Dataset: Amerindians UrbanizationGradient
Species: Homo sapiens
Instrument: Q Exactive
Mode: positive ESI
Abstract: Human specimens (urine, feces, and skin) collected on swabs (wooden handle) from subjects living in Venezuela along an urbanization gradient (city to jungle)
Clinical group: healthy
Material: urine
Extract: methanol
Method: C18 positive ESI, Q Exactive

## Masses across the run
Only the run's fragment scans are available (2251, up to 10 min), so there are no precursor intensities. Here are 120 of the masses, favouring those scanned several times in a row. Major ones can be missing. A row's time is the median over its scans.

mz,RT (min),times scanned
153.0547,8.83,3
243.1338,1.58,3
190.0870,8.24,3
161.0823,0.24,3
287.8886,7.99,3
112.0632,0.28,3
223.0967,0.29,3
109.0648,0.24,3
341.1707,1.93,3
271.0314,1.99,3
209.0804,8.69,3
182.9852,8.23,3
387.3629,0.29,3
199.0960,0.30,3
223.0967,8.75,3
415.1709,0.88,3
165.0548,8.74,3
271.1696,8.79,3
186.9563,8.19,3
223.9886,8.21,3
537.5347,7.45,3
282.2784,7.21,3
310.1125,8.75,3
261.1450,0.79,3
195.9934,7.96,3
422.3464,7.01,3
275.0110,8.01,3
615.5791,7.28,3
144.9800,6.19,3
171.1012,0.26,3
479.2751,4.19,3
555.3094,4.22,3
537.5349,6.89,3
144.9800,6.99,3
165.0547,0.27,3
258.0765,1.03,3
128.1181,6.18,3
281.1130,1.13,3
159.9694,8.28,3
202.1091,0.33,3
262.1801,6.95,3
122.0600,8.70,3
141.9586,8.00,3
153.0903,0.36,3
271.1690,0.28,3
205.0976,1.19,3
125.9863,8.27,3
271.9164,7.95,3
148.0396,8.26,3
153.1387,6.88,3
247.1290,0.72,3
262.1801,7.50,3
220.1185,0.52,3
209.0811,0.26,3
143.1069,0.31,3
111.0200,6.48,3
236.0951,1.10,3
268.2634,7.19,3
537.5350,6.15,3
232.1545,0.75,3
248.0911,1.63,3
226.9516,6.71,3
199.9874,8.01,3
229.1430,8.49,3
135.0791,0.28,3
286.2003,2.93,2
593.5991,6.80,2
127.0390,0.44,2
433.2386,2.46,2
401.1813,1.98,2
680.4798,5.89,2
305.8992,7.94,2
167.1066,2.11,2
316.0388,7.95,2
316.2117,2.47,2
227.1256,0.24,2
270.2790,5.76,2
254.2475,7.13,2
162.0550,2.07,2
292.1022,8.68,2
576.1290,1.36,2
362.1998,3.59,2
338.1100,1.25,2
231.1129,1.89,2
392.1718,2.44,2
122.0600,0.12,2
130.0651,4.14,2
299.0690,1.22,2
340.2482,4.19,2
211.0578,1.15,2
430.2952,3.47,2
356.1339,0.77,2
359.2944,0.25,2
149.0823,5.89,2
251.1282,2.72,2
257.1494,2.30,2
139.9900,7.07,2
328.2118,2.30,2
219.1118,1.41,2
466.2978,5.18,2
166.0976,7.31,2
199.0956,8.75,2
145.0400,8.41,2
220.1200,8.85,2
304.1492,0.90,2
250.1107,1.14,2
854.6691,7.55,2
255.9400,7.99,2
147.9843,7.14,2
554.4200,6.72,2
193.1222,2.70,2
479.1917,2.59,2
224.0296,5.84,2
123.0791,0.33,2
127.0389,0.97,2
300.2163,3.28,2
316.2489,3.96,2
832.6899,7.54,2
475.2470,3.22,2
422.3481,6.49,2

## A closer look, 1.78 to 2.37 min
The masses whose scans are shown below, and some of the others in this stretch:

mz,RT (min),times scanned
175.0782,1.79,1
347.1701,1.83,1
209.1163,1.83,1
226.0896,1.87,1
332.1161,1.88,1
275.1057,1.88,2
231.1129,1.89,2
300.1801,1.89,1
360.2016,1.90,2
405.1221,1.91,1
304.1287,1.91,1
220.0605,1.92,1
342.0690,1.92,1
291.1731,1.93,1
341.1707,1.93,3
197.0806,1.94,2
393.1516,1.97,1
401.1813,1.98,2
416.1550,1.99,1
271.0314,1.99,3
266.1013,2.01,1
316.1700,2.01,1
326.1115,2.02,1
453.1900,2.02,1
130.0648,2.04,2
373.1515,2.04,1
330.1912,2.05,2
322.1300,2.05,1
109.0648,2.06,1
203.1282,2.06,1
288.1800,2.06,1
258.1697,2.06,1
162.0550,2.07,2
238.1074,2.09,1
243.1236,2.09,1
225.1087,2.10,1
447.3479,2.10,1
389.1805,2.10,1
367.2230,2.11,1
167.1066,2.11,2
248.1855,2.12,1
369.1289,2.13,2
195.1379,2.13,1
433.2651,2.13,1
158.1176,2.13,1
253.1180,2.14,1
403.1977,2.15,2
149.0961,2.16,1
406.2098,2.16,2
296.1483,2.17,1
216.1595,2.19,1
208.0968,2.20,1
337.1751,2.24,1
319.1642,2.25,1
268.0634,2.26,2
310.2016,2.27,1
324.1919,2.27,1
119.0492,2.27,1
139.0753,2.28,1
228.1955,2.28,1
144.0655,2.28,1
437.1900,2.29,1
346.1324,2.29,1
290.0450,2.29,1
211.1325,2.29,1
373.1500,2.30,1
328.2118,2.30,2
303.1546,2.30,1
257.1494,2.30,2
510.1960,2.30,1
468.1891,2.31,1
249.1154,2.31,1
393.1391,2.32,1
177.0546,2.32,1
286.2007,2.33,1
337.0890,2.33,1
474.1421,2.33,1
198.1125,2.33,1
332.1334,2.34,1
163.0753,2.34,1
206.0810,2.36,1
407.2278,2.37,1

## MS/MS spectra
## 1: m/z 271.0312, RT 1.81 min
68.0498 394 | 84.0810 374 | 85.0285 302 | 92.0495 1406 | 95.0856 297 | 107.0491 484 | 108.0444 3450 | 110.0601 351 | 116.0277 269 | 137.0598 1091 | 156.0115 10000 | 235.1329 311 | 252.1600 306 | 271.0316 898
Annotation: [M+H]+ of C9H10N4O2S2. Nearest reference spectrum sulfamethizole, Cc1nnc(NS(=O)(=O)c2ccc(N)cc2)s1; the fit is partial, so an isomer is as likely.
Peak assignments: 271.0316 C9H11N4O2S2+ (precursor); 156.0115 C6H6NO2S+; 116.0277 C3H6N3S+; 110.0601 C6H8NO+; 108.0444 C6H6NO+; 92.0495 C6H6N+

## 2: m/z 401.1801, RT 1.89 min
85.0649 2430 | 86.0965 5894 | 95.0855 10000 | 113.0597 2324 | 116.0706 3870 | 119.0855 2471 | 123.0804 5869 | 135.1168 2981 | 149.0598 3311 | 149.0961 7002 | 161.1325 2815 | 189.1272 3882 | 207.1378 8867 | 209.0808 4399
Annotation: Low-mass fragments fit 161.1325 C12H17+, 149.0961 C10H13O+, 135.1168 C10H15+, 119.0855 C9H11+, 116.0706 C5H10NO2+, 95.0855 C7H11+, 86.0965 C5H12N+, 85.0649 C5H9O+. Possible markers: 86.0965 (leucine or isoleucine immonium).

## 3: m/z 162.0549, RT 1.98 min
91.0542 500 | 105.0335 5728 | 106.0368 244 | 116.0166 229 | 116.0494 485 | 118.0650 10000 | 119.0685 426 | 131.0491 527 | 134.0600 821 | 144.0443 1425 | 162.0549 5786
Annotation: Ion formula C9H8NO2+; adduct and structure open. Estimated probability 0.99.
Peak assignments: 162.0549 C9H8NO2+ (precursor); 144.0443 C9H6NO+ (H2O lost); 134.0600 C8H8NO+ (CO lost); 118.0650 C8H8N+ (CO2 lost); 116.0494 C8H6N+ (CH2O2 lost); 105.0335 C7H5O+ (C2H3NO lost); 91.0542 C7H7+ (C2HNO2 lost)

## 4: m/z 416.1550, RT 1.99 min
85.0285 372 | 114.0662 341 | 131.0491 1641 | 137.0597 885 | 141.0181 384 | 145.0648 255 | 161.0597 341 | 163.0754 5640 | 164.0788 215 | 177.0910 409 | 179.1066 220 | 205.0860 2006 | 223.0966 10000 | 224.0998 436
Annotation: C18H26NO10+; most likely C18H22O10 as [M+NH4]+. No structure assigned. Estimated probability 0.99.
Peak assignments: 223.0966 C12H15O4+; 205.0860 C12H13O3+; 177.0910 C11H13O2+; 163.0754 C10H11O2+; 137.0597 C8H9O2+; 131.0491 C9H7O+
Ranked candidates for C18H22O10 [M+NH4]+: COc1cc(CC2CCC(=O)O2)ccc1OC1OC(C(=O)O)C(O)C(O)C1O 0.25; COc1ccc(CC2CCC(=O)O2)cc1OC1OC(C(=O)O)C(O)C(O)C1O 0.07; none of these 0.68

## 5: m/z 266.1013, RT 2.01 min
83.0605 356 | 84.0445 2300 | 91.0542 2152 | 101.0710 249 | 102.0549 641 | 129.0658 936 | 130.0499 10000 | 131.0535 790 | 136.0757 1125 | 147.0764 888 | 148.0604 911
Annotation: Level 3: C13H15NO5 | [M+H]+ | N-Phenylacetylglutamic acid or isomer | O=C(O)CCC(NC(=O)Cc1ccccc1)C(=O)O.
Peak assignments: 148.0604 C5H10NO4+; 130.0499 C5H8NO3+; 102.0549 C4H8NO2+; 91.0542 C7H7+; 84.0445 C4H6NO+

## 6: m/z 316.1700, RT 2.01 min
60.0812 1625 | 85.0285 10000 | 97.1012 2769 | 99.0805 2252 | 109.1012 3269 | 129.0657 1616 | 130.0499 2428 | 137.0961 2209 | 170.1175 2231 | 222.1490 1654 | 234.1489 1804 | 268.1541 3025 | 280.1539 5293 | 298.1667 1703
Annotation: Low-mass fragments fit 137.0961 C9H13O+, 130.0499 C5H8NO3+, 129.0657 C5H9N2O2+, 109.1012 C8H13+, 99.0805 C6H11O+, 97.1012 C7H13+, 85.0285 C4H5O2+, 60.0812 C3H10N+. Possible markers: 85.0285 (the acylcarnitine marker).

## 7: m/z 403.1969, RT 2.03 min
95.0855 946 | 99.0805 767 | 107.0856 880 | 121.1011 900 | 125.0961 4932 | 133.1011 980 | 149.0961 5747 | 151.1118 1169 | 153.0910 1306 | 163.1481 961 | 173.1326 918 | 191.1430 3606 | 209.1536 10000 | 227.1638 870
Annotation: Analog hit: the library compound | CC(=O)CCC1=C(C)C(OC2OC(CO)C(O)C(O)C2O)C(O)CC1(C)C | [M+H]+ | delta +13.9793 | +O -H2. So [M+H]+ of C19H30O9. Suggests CH2 oxidized to a carbonyl. The formula is firmer than the structure.
Peak assignments: 227.1638 C13H23O3+; 209.1536 C13H21O2+; 191.1430 C13H19O+; 173.1326 C13H17+; 163.1481 C12H19+; 153.0910 C9H13O2+; 151.1118 C10H15O+; 149.0961 C10H13O+; 133.1011 C10H13+; 125.0961 C8H13O+; 121.1011 C9H13+; 107.0856 C8H11+; 99.0805 C6H11O+; 95.0855 C7H11+

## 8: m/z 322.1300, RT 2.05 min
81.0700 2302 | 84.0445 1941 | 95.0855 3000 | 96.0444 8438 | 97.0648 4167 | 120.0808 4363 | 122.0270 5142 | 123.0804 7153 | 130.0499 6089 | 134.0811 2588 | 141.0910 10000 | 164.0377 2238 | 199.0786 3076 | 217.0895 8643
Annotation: C13H24NO6S+; most likely C13H23NO6S as [M+H]+. No structure assigned. Estimated probability 0.95.
Peak assignments: 217.0895 C10H17O3S+; 199.0786 C10H15O2S+; 164.0377 C5H10NO3S+; 141.0910 C8H13O2+; 134.0811 C5H12NO3+; 130.0499 C5H8NO3+; 123.0804 C8H11O+; 122.0270 C3H8NO2S+; 120.0808 C8H10N+; 97.0648 C6H9O+; 96.0444 C5H6NO+; 95.0855 C7H11+; 84.0445 C4H6NO+; 81.0700 C6H9+

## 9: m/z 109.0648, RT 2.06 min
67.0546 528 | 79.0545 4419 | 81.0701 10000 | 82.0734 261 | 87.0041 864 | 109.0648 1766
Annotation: Ion formula C7H9O+; adduct and structure open. May be an in-source fragment. Estimated probability 1.00.
Peak assignments: 109.0648 C7H9O+ (precursor); 81.0701 C6H9+ (CO lost); 79.0545 C6H7+ (CH2O lost); 67.0546 C5H7+ (C2H2O lost)

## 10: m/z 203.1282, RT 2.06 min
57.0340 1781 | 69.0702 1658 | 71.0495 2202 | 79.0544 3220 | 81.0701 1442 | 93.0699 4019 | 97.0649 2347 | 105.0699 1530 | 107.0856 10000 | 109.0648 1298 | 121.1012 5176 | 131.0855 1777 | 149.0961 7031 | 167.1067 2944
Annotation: C10H19O4+; most likely C10H18O4 as [M+H]+. No structure assigned. Estimated probability 0.95.
Peak assignments: 167.1067 C10H15O2+ (2 H2O lost); 149.0961 C10H13O+ (3 H2O lost); 131.0855 C10H11+; 121.1012 C9H13+; 109.0648 C7H9O+; 107.0856 C8H11+; 105.0699 C8H9+; 97.0649 C6H9O+; 93.0699 C7H9+; 81.0701 C6H9+; 79.0544 C6H7+; 71.0495 C4H7O+; 69.0702 C5H9+; 57.0340 C3H5O+

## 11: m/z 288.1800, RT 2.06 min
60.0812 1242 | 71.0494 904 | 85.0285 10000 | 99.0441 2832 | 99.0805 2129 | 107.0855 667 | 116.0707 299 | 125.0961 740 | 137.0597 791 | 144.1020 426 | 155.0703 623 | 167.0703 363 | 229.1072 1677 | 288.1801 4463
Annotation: Level 3: CAR 7:1;O | C14H25NO5 | [M+H]+.
Peak assignments: 288.1801 C14H26NO5+ (precursor); 229.1072 C11H17O5+ (C3H9N lost); 155.0703 C8H11O3+; 144.1020 C7H14NO2+; 137.0597 C8H9O2+; 125.0961 C8H13O+; 107.0855 C8H11+; 99.0805 C6H11O+; 99.0441 C5H7O2+; 85.0285 C4H5O2+; 71.0494 C4H7O+; 60.0812 C3H10N+

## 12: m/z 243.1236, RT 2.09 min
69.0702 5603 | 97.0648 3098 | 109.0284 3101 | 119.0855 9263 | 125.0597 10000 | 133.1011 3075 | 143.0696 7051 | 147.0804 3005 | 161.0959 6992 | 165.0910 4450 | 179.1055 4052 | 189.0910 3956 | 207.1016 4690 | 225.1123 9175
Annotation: Neutral losses: H2O to 225.1123, 2 H2O to 207.1016, C6H10O4 to 97.0648. Low-mass fragments fit 133.1011 C10H13+, 125.0597 C7H9O2+, 119.0855 C9H11+, 109.0284 C6H5O2+, 97.0648 C6H9O+, 69.0702 C5H9+.

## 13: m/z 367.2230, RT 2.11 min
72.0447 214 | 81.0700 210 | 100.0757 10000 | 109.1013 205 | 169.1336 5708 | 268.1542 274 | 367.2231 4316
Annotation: Best formula C19H30N2O5 as [M+H]+; not identified further.
Peak assignments: 367.2231 C19H31N2O5+ (precursor); 169.1336 C9H17N2O+; 100.0757 C5H10NO+

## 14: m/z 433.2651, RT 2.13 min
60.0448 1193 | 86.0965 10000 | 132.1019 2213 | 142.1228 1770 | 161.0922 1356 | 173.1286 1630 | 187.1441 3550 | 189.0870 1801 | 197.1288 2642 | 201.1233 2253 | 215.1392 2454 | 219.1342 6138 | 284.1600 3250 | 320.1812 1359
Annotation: C19H37N4O7+; most likely C19H36N4O7 as [M+H]+. No structure assigned. Estimated probability 0.99.
Peak assignments: 320.1812 C13H26N3O6+; 284.1600 C13H22N3O4+; 219.1342 C9H19N2O4+; 215.1392 C10H19N2O3+; 201.1233 C9H17N2O3+; 197.1288 C10H17N2O2+; 189.0870 C7H13N2O4+; 187.1441 C9H19N2O2+; 173.1286 C8H17N2O2+; 161.0922 C6H13N2O3+; 142.1228 C8H16NO+; 132.1019 C6H14NO2+; 86.0965 C5H12N+; 60.0448 C2H6NO+

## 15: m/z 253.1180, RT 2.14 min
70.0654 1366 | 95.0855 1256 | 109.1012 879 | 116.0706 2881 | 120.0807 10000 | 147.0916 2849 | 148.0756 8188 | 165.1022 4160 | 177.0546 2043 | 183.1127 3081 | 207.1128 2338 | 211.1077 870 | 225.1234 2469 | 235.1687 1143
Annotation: C12H17N2O4+; most likely C12H16N2O4 as [M+H]+. No structure assigned. Estimated probability 0.71.
Peak assignments: 225.1234 C11H17N2O3+ (CO lost); 211.1077 C10H15N2O3+ (C2H2O lost); 207.1128 C11H15N2O2+ (CH2O2 lost); 183.1127 C9H15N2O2+ (C3H2O2 lost); 177.0546 C10H9O3+ (C2H8N2O lost); 165.1022 C9H13N2O+ (C3H4O3 lost); 148.0756 C9H10NO+; 147.0916 C9H11N2+; 120.0807 C8H10N+; 116.0706 C5H10NO2+; 109.1012 C8H13+; 95.0855 C7H11+; 70.0654 C4H8N+
Ranked candidates for C12H16N2O4 [M+H]+: CC(=O)NC(CCCn1cccc1C=O)C(=O)O (in silico) 0.17; none of these 0.83

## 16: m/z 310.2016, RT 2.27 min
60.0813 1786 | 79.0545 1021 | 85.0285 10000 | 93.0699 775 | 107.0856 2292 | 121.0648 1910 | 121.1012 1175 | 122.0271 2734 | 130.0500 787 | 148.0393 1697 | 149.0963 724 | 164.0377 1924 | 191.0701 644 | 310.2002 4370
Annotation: C17H28NO4+; most likely C17H27NO4 as [M+H]+. No structure assigned. Estimated probability 0.79.
Peak assignments: 310.2002 C17H28NO4+ (precursor); 149.0963 C10H13O+; 148.0393 C8H6NO2+; 130.0500 C5H8NO3+; 121.1012 C9H13+; 121.0648 C8H9O+; 107.0856 C8H11+; 93.0699 C7H9+; 85.0285 C4H5O2+; 79.0545 C6H7+; 60.0813 C3H10N+

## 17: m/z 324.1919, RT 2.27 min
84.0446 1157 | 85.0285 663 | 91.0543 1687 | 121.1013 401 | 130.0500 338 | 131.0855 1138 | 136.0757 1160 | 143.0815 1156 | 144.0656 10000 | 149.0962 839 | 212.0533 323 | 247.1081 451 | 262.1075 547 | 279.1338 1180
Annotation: Best ion formula, uncertain: C16H26N3O4+. A better scan would help confirm this. Estimated probability 0.80.
Peak assignments: 279.1338 C14H19N2O4+ (C2H7N lost); 247.1081 C13H15N2O3+; 149.0962 C10H13O+; 144.0656 C6H10NO3+; 143.0815 C6H11N2O2+; 136.0757 C8H10NO+; 131.0855 C10H11+; 121.1013 C9H13+; 91.0543 C7H7+; 85.0285 C4H5O2+; 84.0446 C4H6NO+

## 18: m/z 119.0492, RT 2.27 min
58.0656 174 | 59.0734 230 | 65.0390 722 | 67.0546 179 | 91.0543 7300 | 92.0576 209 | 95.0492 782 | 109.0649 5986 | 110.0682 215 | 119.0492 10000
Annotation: Ion formula C8H7O+; adduct and structure open. Estimated probability 1.00.
Peak assignments: 119.0492 C8H7O+ (precursor); 91.0543 C7H7+ (CO lost); 65.0390 C5H5+ (C3H2O lost)

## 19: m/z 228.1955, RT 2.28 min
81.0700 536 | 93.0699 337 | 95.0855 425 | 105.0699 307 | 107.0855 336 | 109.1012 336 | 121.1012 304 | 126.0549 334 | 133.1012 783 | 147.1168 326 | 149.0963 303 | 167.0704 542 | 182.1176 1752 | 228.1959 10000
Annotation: Ion formula C13H26NO2+; adduct and structure open. Estimated probability 0.97.
Peak assignments: 228.1959 C13H26NO2+ (precursor); 147.1168 C11H15+; 133.1012 C10H13+; 121.1012 C9H13+; 109.1012 C8H13+; 107.0855 C8H11+; 105.0699 C8H9+; 95.0855 C7H11+; 93.0699 C7H9+; 81.0700 C6H9+

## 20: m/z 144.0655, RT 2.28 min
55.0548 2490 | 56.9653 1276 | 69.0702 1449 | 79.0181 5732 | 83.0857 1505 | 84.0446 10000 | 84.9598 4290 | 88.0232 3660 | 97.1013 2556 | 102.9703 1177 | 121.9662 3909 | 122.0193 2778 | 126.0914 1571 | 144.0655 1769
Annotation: Ion formula C6H10NO3+; adduct and structure open.

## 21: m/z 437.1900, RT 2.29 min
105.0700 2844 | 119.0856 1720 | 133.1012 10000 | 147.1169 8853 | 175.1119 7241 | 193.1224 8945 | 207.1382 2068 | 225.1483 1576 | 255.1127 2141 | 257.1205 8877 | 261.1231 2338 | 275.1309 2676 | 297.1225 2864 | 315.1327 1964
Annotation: Low-mass fragments fit 147.1169 C11H15+, 133.1012 C10H13+, 119.0856 C9H11+, 105.0700 C8H9+. Formula candidates: C25H29N2O3S+, score 0.22; C21H29N2O8+, score 0.21.

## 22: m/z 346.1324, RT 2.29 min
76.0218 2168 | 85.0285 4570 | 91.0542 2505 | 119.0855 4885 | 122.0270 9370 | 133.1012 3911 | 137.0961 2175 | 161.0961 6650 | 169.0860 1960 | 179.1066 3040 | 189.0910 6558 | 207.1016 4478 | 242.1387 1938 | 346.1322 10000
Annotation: C15H24NO6S+; most likely C15H23NO6S as [M+H]+. No structure assigned. Estimated probability 0.80.
Peak assignments: 346.1322 C15H24NO6S+ (precursor); 242.1387 C12H20NO4+; 207.1016 C12H15O3+; 189.0910 C12H13O2+; 179.1066 C11H15O2+; 169.0860 C9H13O3+; 161.0961 C11H13O+; 137.0961 C9H13O+; 133.1012 C10H13+; 122.0270 C3H8NO2S+; 119.0855 C9H11+; 91.0542 C7H7+; 85.0285 C4H5O2+; 76.0218 C2H6NS+

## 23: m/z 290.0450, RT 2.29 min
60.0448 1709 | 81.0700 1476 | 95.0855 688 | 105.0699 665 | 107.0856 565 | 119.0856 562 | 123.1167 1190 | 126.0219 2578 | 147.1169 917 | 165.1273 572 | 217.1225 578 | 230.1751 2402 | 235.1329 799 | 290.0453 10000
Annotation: Likely Aladorian, COc1ccc2c(c1)CN(C(=O)C(=O)O)CCS2 or a close isomer (C12H13NO4S, [M+Na]+). A better scan would help confirm this. Estimated probability 0.75.
Peak assignments: 290.0453 C12H13NNaO4S+ (precursor); 126.0219 C2H8NO3S+; 119.0856 C9H11+; 107.0856 C8H11+; 105.0699 C8H9+; 95.0855 C7H11+; 81.0700 C6H9+; 60.0448 C2H6NO+
Ranked candidates for C12H13NO4S [M+Na]+: Aladorian, COc1ccc2c(c1)CN(C(=O)C(=O)O)CCS2 0.42; 6-methylsulfonyl-1-(oxiran-2-ylmethoxy)indole, CS(=O)(=O)c1ccc2ccn(OCC3CO3)c2c1 0.04; none of these 0.54

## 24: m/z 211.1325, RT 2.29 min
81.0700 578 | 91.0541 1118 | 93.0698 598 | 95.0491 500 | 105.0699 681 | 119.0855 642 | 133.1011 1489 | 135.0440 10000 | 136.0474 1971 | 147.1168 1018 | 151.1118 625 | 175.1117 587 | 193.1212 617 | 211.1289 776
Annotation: C12H19O3+; most likely C12H18O3 as [M+H]+. No structure assigned. Much of the strong signal is not assigned to this ion.

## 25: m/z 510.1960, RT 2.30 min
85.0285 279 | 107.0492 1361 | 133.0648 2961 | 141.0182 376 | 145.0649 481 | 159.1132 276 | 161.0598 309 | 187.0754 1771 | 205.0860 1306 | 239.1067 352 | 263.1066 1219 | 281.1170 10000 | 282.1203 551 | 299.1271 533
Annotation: C24H32NO11+; most likely C24H28O11 as [M+NH4]+. No structure assigned. Estimated probability 0.98.
Peak assignments: 299.1271 C18H19O4+; 281.1170 C18H17O3+; 263.1066 C18H15O2+; 205.0860 C12H13O3+; 187.0754 C12H11O2+; 145.0649 C10H9O+; 133.0648 C9H9O+; 107.0492 C7H7O+

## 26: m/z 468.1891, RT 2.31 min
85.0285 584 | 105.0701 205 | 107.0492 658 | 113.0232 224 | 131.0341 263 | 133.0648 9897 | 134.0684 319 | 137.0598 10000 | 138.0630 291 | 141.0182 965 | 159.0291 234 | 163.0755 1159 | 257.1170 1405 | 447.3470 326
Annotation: Low-mass fragments fit 107.0492 C7H7O+, 85.0285 C4H5O2+.

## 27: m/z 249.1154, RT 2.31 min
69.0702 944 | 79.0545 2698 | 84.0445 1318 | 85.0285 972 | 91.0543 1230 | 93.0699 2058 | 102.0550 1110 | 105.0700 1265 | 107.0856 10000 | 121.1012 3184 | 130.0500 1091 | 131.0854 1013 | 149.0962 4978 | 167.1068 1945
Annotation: Formula candidates: C14H18ClN2+, score 0.71. If right, neutral C14H17ClN2, [M+H]+. Assuming C14H18ClN2+: peaks explained: 131.0854 C10H11+, 121.1012 C9H13+, 107.0856 C8H11+, 105.0700 C8H9+, 93.0699 C7H9+, 91.0543 C7H7+, 79.0545 C6H7+, 69.0702 C5H9+.

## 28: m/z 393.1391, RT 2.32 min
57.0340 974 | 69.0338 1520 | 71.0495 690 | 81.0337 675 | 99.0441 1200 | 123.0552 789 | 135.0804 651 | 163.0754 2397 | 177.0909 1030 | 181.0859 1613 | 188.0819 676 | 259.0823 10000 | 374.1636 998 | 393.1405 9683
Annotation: C17H21N4O7+; most likely C17H20N4O7 as [M+H]+. No structure assigned. Estimated probability 0.78. Likely class: Pteridines and derivatives.
Peak assignments: 393.1405 C17H21N4O7+ (precursor); 188.0819 C10H10N3O+; 181.0859 C10H13O3+; 177.0909 C11H13O2+; 163.0754 C10H11O2+; 135.0804 C9H11O+; 123.0552 C6H7N2O+; 99.0441 C5H7O2+; 81.0337 C5H5O+; 71.0495 C4H7O+; 69.0338 C4H5O+; 57.0340 C3H5O+
Ranked candidates for C17H20N4O7 [M+H]+: Cc1cc2nc3c(=O)[nH]c(=O)nc-3n(CC(O)C(O)C(O)CO)c2cc1CO 0.06; Riboflavol, Cc1cc2nc3c(=O)n(O)c(=O)nc-3n(CC(O)C(O)C(O)CO)c2cc1C 0.05; Cc1cc2c(nc3c(=O)[nH]c(=O)nc-3n2CC(O)C(O)C(O)CO)c(O)c1C (in silico) 0.03; none of these 0.86

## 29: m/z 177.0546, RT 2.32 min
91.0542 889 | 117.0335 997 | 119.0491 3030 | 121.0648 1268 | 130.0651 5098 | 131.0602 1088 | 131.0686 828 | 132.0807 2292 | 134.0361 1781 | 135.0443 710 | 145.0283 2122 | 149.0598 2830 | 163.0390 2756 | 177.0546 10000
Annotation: Best ion formula, uncertain: C10H9O3+. Estimated probability 0.78.
Peak assignments: 177.0546 C10H9O3+ (precursor); 163.0390 C9H7O3+ (CH2 lost); 149.0598 C9H9O2+ (CO lost); 145.0283 C9H5O2+ (CH4O lost); 135.0443 C8H7O2+ (C2H2O lost); 134.0361 C8H6O2+•; 121.0648 C8H9O+ (C2O2 lost); 119.0491 C8H7O+ (C2H2O2 lost); 117.0335 C8H5O+ (C2H4O2 lost); 91.0542 C7H7+ (C3H2O3 lost)

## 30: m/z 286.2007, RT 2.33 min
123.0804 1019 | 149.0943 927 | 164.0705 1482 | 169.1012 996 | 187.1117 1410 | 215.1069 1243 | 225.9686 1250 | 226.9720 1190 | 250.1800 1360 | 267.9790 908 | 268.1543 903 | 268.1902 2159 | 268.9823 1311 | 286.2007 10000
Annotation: Best ion formula, uncertain: C15H28NO4+. Estimated probability 0.83.
Peak assignments: 286.2007 C15H28NO4+ (precursor); 268.1902 C15H26NO3+ (H2O lost); 250.1800 C15H24NO2+ (2 H2O lost); 187.1117 C13H15O+; 169.1012 C13H13+; 123.0804 C8H11O+

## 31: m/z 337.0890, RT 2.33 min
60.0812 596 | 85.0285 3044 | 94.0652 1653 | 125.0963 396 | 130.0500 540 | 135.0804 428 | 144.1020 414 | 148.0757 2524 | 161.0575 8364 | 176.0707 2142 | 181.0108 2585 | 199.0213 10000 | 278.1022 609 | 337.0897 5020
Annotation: C14H18NaO8+; most likely C14H18O8 as [M+Na]+. No structure assigned. Estimated probability 0.98.
Peak assignments: 337.0897 C14H18NaO8+ (precursor); 199.0213 C6H8NaO6+; 181.0108 C6H6NaO5+; 161.0575 C8H10NaO2+; 135.0804 C9H11O+; 85.0285 C4H5O2+

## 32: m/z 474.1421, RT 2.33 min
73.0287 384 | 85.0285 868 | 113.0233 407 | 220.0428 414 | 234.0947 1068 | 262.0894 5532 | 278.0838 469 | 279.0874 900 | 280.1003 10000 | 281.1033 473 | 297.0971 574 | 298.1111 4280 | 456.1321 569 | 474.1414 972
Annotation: Neutral losses: C6H8O6 to 298.1111. Formula candidates: C20H28NO10S+, score 0.87. If right, neutral C20H27NO10S, [M+H]+. Assuming C20H28NO10S+: assigned product ions: 456.1321 C20H26NO9S+, 298.1111 C14H20NO4S+, 297.0971 C14H17O7+, 280.1003 C14H18NO3S+, 279.0874 C14H15O6+, 278.0838 C14H16NO3S+, 262.0894 C14H16NO2S+, 234.0947 C13H16NOS+, 220.0428 C11H10NO2S+, 113.0233 C5H5O3+, 85.0285 C4H5O2+.

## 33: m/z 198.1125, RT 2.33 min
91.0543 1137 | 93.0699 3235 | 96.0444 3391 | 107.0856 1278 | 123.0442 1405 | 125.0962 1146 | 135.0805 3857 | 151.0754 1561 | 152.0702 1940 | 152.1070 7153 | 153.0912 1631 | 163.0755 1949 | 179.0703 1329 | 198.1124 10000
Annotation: C10H16NO3+; most likely C10H15NO3 as [M+H]+. No structure assigned. Estimated probability 0.77.
Peak assignments: 198.1124 C10H16NO3+ (precursor); 163.0755 C10H11O2+ (H2O + NH3 lost); 153.0912 C9H13O2+ (CH3NO lost); 152.1070 C9H14NO+ (CH2O2 lost); 152.0702 C8H10NO2+ (C2H6O lost); 151.0754 C9H11O2+ (CH5NO lost); 135.0805 C9H11O+ (CH5NO2 lost); 125.0962 C8H13O+ (C2H3NO2 lost); 123.0442 C7H7O2+ (C3H9NO lost); 107.0856 C8H11+ (C2H5NO3 lost); 96.0444 C5H6NO+; 93.0699 C7H9+; 91.0543 C7H7+

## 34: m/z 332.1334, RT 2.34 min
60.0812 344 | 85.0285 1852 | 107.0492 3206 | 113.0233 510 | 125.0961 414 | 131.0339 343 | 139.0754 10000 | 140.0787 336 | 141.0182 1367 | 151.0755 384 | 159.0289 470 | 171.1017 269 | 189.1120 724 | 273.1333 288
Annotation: Appears at about the same time as scan 31, and the two masses fit one molecule, C14H18O8, as [M+Na]+ there and [M+NH4]+ here. The ion is then C14H22NO8+.
Peak assignments: 189.1120 C9H17O4+; 159.0289 C6H7O5+; 141.0182 C6H5O4+; 139.0754 C8H11O2+; 125.0961 C8H13O+; 113.0233 C5H5O3+; 107.0492 C7H7O+; 85.0285 C4H5O2+

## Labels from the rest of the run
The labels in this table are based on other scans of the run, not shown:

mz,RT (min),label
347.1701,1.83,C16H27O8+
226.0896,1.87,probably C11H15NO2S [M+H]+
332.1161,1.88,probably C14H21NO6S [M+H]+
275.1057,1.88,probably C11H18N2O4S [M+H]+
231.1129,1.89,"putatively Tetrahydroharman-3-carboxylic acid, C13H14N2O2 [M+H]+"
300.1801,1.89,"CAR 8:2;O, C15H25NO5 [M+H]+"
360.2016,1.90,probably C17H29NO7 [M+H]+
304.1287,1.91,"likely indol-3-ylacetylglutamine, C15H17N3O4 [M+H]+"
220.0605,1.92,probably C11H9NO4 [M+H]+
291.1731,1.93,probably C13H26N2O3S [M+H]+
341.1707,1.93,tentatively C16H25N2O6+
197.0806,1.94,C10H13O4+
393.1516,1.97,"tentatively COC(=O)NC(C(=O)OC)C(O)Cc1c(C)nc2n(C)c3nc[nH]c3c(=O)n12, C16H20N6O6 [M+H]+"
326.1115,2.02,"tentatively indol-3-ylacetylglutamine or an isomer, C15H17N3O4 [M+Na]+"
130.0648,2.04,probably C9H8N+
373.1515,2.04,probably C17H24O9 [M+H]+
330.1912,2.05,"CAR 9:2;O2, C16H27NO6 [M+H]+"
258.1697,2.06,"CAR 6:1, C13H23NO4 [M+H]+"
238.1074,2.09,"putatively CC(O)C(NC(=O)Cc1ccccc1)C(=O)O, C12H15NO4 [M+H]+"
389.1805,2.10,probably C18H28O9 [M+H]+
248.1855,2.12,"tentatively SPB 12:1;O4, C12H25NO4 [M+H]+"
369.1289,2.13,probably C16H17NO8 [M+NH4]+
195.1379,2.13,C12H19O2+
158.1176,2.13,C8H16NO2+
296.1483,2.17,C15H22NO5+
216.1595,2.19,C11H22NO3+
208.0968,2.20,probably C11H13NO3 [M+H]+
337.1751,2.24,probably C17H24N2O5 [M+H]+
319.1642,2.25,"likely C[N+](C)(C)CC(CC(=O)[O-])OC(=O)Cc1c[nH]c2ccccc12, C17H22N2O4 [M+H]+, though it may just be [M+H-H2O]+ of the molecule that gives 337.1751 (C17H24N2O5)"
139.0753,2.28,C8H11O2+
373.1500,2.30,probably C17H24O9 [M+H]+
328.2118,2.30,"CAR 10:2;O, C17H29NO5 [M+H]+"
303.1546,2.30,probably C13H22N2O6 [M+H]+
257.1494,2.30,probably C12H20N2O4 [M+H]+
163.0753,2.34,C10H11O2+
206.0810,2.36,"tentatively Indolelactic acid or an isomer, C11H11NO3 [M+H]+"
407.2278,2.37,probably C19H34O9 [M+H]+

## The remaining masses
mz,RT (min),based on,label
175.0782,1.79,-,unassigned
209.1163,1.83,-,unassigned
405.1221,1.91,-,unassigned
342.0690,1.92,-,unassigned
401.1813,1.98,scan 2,unassigned
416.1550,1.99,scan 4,probably C18H22O10 [M+NH4]+
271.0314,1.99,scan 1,"tentatively sulfamethizole or an isomer, C9H10N4O2S2 [M+H]+, often an added standard"
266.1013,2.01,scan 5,"tentatively N-Phenylacetylglutamic acid or an isomer, C13H15NO5 [M+H]+"
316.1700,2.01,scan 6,unassigned
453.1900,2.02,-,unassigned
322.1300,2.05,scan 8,probably C13H23NO6S [M+H]+
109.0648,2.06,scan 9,C7H9O+
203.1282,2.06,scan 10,probably C10H18O4 [M+H]+
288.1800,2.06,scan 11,"CAR 7:1;O, C14H25NO5 [M+H]+"
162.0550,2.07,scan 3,C9H8NO2+
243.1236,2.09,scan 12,unassigned
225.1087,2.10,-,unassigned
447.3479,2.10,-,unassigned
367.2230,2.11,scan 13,probably C19H30N2O5 [M+H]+
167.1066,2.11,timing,probably [M+H-2H2O]+ of the molecule that gives 203.1282 (C10H18O4)
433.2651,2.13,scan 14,probably C19H36N4O7 [M+H]+
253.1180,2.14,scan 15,probably C12H16N2O4 [M+H]+
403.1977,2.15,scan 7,probably C19H30O9 [M+H]+
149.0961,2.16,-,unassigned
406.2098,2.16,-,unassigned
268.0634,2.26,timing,probably [M+H]+ of the molecule that gives 290.0450 (likely Aladorian or an isomer)
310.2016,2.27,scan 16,probably C17H27NO4 [M+H]+
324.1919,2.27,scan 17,tentatively C16H26N3O4+
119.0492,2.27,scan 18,C8H7O+
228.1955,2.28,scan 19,C13H26NO2+
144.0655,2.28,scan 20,probably C6H10NO3+
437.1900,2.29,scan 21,unassigned
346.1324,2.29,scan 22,probably C15H23NO6S [M+H]+
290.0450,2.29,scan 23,"likely Aladorian or an isomer, C12H13NO4S [M+Na]+"
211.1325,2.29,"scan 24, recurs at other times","probably C12H18O3 [M+H]+ (the spectrum may be mixed) (perhaps background, or a peak's tail)"
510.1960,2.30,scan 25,probably C24H28O11 [M+NH4]+
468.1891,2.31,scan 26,unassigned
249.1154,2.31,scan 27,unassigned
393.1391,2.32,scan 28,probably C17H20N4O7 [M+H]+
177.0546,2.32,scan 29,tentatively C10H9O3+
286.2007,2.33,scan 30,tentatively C15H28NO4+
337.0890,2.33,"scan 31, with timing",probably [M+Na]+ of the molecule that gives 332.1334 (C14H18O8)
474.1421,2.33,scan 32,unassigned
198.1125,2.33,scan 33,probably C10H15NO3 [M+H]+
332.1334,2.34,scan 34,probably C14H18O8 [M+NH4]+

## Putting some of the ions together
- At 2.06 min, 2 masses probably come from one molecule, C10H18O4: 203.1282 [M+H]+ and 167.1066 [M+H-2H2O]+.
- At 2.29 min, 2 masses probably come from one molecule, likely Aladorian or an isomer (C12H13NO4S): 290.0450 [M+Na]+ and 268.0634 [M+H]+.
- At 2.34 min, 2 masses probably come from one molecule, C14H18O8: 332.1334 [M+NH4]+ and 337.0890 [M+Na]+.